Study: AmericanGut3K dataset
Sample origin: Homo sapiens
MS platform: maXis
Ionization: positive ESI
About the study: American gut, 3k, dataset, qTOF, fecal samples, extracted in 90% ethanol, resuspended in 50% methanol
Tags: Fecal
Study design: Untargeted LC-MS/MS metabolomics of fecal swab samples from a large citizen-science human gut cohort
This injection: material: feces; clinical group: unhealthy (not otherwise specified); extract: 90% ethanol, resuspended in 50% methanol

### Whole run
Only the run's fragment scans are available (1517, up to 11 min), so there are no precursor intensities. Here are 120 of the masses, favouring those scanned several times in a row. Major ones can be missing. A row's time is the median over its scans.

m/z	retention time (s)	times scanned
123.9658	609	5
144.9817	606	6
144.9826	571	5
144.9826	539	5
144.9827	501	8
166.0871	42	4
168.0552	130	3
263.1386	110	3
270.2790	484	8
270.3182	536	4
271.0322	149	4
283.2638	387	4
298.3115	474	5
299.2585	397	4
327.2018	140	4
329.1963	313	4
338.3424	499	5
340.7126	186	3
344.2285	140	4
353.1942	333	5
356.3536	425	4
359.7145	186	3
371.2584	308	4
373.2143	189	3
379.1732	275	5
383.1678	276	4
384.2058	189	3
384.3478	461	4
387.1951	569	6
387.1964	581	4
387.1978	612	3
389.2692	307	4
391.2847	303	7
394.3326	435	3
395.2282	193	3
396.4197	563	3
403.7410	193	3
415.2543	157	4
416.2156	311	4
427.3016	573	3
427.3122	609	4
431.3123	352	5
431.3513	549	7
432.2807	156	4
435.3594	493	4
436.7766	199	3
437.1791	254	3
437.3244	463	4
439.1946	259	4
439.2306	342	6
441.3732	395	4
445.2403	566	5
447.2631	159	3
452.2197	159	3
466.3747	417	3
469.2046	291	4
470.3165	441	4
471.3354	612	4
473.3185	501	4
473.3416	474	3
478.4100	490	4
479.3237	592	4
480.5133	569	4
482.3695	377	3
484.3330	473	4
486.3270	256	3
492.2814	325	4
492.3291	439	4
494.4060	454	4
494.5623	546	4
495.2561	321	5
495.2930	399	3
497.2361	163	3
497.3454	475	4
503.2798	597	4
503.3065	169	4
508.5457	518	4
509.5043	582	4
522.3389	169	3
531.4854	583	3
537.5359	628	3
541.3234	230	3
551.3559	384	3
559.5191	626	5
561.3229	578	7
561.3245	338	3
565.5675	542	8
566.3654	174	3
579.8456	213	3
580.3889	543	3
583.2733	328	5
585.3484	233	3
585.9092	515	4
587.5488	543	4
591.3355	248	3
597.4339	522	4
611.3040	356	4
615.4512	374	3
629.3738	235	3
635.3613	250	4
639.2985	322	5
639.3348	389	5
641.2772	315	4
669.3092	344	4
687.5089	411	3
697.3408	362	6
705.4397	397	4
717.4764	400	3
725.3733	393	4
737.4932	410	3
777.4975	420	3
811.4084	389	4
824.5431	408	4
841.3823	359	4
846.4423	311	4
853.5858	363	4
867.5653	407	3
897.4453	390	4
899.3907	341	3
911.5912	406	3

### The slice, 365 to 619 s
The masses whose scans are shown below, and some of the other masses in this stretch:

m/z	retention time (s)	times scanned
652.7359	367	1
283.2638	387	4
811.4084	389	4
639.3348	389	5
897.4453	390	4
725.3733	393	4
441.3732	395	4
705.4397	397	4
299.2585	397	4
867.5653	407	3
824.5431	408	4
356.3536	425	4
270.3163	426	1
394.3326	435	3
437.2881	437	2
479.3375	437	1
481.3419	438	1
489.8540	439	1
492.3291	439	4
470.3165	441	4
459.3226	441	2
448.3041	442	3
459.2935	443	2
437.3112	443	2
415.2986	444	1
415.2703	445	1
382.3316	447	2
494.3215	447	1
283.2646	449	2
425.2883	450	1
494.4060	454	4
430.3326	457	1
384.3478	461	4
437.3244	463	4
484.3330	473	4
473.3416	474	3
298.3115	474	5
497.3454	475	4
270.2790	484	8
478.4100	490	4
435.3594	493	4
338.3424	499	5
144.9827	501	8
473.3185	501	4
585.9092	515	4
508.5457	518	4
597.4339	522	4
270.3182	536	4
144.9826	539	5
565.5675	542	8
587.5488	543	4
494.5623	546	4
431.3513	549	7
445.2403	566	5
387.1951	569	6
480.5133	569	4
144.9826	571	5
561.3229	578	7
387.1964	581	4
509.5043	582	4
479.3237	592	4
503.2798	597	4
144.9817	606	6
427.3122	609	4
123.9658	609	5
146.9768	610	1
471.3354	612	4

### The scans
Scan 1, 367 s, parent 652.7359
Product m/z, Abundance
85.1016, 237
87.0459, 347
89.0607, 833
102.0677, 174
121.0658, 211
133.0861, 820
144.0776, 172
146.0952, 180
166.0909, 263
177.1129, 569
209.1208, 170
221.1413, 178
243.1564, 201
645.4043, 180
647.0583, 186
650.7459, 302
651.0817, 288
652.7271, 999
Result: Small ions: 85.1016 C6H13+.

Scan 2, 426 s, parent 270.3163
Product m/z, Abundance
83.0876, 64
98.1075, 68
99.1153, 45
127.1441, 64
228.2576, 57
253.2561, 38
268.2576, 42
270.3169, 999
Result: Best ion formula, uncertain: C18H40N+. A better scan would help confirm this.

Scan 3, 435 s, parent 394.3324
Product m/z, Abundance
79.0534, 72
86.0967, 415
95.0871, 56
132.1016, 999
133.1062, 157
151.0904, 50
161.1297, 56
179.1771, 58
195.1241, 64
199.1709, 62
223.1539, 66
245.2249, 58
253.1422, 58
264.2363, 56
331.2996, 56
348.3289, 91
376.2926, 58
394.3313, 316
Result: C24H44NO3+; most likely C24H43NO3 as [M+H]+. No structure assigned. Likely class: Carboxylic acids and derivatives. A better scan would help confirm this.
Assigned peaks:
  79.0534 = C6H7+
  86.0967 = C5H12N+
  132.1016 = C6H14NO2+
  245.2249 = C18H29+
  331.2996 = C23H39O+
  394.3313 = C24H44NO3+ precursor

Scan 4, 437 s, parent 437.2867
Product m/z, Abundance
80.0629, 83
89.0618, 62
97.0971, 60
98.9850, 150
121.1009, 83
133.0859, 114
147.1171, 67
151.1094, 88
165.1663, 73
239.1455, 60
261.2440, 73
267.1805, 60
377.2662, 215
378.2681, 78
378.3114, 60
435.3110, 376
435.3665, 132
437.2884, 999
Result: Best ion formula, uncertain: C23H42NaO6+. A better scan would help confirm this.

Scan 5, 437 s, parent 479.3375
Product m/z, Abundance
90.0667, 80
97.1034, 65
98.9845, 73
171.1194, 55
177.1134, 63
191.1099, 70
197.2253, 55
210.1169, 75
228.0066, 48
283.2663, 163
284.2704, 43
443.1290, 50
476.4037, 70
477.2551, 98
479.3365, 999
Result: Best ion formula, uncertain: C28H47O6+. A better scan would help confirm this.

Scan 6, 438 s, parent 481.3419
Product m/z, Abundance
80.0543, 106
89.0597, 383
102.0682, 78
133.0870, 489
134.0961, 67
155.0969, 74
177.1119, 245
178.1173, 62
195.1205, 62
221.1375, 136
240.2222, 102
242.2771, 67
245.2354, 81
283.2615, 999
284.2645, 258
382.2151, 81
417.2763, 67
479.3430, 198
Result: Small ions: 134.0961 C9H12N+, 89.0597 C4H9O2+. Commonly read as 89.0597 (polyethylene glycol unit), though other structures fit.

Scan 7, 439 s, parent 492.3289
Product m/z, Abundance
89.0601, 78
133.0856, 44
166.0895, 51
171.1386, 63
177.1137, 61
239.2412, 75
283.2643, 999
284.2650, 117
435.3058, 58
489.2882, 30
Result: Best ion formula, uncertain: C28H46NO6+. A better scan would help confirm this.
Assigned peaks:
  171.1386 = C10H19O2+
  283.2643 = C18H35O2+

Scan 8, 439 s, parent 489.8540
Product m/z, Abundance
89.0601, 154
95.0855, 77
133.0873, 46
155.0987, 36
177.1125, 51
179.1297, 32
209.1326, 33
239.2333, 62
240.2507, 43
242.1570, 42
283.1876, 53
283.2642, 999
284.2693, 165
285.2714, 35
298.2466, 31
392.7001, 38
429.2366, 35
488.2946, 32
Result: Small ions: 95.0855 C7H11+, 89.0601 C4H9O2+. Commonly read as 89.0601 (polyethylene glycol unit), though other structures fit.

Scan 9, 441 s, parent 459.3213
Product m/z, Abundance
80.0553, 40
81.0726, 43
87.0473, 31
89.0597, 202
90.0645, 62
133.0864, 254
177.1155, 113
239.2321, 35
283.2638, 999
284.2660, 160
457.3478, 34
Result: Best ion formula, uncertain: C27H43N2O4+. A better scan would help confirm this.
Assigned peaks:
  177.1155 = C11H15NO+•
  283.2638 = C18H35O2+

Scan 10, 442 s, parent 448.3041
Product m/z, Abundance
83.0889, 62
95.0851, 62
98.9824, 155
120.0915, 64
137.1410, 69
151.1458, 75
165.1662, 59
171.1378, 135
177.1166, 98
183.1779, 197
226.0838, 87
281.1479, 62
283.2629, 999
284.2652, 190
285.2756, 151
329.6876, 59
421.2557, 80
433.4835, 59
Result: Best ion formula, uncertain: C26H42NO5+. A better scan would help confirm this.
Assigned peaks:
  95.0851 = C7H11+
  171.1378 = C10H19O2+
  283.2629 = C18H35O2+

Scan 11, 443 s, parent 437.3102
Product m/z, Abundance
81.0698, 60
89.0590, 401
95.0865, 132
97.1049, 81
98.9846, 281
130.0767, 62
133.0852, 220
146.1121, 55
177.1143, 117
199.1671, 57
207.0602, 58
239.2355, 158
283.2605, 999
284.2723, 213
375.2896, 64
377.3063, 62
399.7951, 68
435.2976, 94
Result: Small ions: 89.0590 C4H9O2+, 81.0698 C6H9+. Commonly read as 89.0590 (polyethylene glycol unit), though other structures fit.

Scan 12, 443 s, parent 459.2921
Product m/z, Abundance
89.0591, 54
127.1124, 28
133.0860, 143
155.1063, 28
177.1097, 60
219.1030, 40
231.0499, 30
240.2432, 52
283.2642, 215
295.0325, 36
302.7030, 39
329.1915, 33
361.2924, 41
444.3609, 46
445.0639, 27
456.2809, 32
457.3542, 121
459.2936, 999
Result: Best ion formula, uncertain: C24H43O8+. A better scan would help confirm this.

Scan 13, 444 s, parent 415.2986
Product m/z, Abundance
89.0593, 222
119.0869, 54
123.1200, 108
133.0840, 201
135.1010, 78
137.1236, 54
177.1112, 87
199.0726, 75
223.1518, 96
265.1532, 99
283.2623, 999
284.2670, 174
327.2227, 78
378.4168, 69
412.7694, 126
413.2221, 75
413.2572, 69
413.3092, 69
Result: Small ions: 135.1010 C6H15O3+, 89.0593 C4H9O2+. Commonly read as 89.0593 (polyethylene glycol unit), though other structures fit.

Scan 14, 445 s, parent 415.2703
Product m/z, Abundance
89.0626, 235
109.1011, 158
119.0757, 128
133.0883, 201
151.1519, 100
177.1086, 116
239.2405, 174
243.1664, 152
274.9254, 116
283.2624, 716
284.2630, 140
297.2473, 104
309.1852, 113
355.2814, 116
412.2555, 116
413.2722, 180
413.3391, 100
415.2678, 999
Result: Small ions: 109.1011 C8H13+.

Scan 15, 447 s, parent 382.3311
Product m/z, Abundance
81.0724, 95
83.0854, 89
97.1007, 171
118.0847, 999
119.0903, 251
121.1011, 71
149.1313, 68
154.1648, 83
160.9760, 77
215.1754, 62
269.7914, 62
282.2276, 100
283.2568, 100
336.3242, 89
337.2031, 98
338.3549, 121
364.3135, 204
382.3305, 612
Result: Composition C23H44NO3+; not identified further. Much of the strong signal is not assigned to this ion.

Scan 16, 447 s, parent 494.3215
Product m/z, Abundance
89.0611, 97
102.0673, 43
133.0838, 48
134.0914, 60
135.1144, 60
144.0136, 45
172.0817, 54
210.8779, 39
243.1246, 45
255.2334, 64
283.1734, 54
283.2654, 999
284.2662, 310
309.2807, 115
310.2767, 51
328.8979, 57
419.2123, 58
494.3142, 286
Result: Best ion formula, uncertain: C29H45NNaO4+. Another ion of the same compound would help confirm this.

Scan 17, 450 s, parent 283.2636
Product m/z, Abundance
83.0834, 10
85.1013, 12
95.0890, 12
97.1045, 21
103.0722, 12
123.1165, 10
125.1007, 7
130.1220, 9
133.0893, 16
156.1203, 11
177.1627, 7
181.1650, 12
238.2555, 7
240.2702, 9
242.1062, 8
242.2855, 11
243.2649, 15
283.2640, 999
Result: Best ion formula, uncertain: C18H35O2+. A better scan would help confirm this.

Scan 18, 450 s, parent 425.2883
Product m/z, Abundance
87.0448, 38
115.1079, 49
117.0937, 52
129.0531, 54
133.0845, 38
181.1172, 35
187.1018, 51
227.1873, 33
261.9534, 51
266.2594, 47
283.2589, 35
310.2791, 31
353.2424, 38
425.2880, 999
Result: Best ion formula, uncertain: C22H42NaO6+. A better scan would help confirm this.

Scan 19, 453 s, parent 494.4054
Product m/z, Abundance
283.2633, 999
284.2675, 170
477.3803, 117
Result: Composition C26H56NO7+; not identified further. Much of the strong signal is not assigned to this ion.

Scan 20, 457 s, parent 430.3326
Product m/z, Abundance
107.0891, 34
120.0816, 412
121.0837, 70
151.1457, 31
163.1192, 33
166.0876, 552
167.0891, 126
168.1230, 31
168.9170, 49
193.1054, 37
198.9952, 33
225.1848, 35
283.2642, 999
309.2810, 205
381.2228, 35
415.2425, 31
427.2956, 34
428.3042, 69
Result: Composition C27H44NO3+; not identified further. A better scan would help confirm this.

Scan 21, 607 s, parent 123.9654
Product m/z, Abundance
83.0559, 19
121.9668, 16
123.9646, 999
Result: Likely inorganic or metal-containing ion. A better scan would help confirm this.

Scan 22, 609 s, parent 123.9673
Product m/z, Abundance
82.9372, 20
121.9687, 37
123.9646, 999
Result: Likely inorganic or metal-containing ion. A better scan would help confirm this.

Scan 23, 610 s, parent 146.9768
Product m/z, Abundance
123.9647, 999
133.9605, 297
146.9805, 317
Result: Likely inorganic or metal-containing ion.

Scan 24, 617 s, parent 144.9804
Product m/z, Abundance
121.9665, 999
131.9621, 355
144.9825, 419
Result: Likely inorganic or metal-containing ion.

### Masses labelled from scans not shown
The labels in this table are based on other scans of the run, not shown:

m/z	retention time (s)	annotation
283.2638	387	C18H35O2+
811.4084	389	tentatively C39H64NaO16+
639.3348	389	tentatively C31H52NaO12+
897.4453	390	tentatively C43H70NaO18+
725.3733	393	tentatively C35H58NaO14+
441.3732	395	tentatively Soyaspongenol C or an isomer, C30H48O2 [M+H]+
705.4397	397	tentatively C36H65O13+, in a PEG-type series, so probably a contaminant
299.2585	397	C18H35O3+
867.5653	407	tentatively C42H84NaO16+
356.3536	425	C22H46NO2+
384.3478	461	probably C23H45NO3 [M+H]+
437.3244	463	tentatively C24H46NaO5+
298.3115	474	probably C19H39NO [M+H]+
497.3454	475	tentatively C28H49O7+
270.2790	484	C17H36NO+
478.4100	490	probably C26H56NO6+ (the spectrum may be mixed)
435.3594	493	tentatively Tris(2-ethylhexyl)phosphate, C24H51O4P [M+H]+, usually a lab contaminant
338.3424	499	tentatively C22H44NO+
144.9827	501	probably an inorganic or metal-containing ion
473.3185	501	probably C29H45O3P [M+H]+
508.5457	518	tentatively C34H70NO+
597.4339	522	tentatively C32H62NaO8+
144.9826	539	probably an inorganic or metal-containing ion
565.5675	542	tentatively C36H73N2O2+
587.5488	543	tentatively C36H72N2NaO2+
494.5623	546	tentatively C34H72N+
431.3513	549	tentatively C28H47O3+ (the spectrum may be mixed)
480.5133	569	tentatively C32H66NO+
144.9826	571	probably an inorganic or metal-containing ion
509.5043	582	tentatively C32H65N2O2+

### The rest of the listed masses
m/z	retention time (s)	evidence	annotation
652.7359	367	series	likely a PEG-type polymer or detergent, one of a series 44.026 Da apart in neutral mass
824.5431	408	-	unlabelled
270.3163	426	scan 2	tentatively C18H40N+
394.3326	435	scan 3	probably C24H43NO3 [M+H]+
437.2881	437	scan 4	tentatively C23H42NaO6+
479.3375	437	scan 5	tentatively C28H47O6+
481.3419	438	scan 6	unlabelled
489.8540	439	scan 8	unlabelled
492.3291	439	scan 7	tentatively C28H46NO6+
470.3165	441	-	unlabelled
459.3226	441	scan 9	tentatively C27H43N2O4+
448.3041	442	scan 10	tentatively C26H42NO5+
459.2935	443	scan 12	tentatively C24H43O8+
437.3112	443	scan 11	unlabelled
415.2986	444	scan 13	unlabelled
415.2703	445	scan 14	unlabelled
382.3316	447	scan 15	probably C23H44NO3+ (the spectrum may be mixed)
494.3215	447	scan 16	tentatively C29H45NNaO4+
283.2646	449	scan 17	tentatively C18H35O2+
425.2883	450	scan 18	tentatively C22H42NaO6+
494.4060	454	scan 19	probably C26H56NO7+ (the spectrum may be mixed)
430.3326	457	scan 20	probably C27H44NO3+
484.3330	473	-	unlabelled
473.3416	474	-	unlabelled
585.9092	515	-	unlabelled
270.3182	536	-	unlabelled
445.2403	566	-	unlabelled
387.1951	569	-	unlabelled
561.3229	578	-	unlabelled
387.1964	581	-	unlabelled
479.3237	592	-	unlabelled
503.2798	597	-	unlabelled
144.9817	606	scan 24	probably an inorganic or metal-containing ion
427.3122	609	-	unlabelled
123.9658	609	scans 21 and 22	probably an inorganic or metal-containing ion
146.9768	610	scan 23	probably an inorganic or metal-containing ion
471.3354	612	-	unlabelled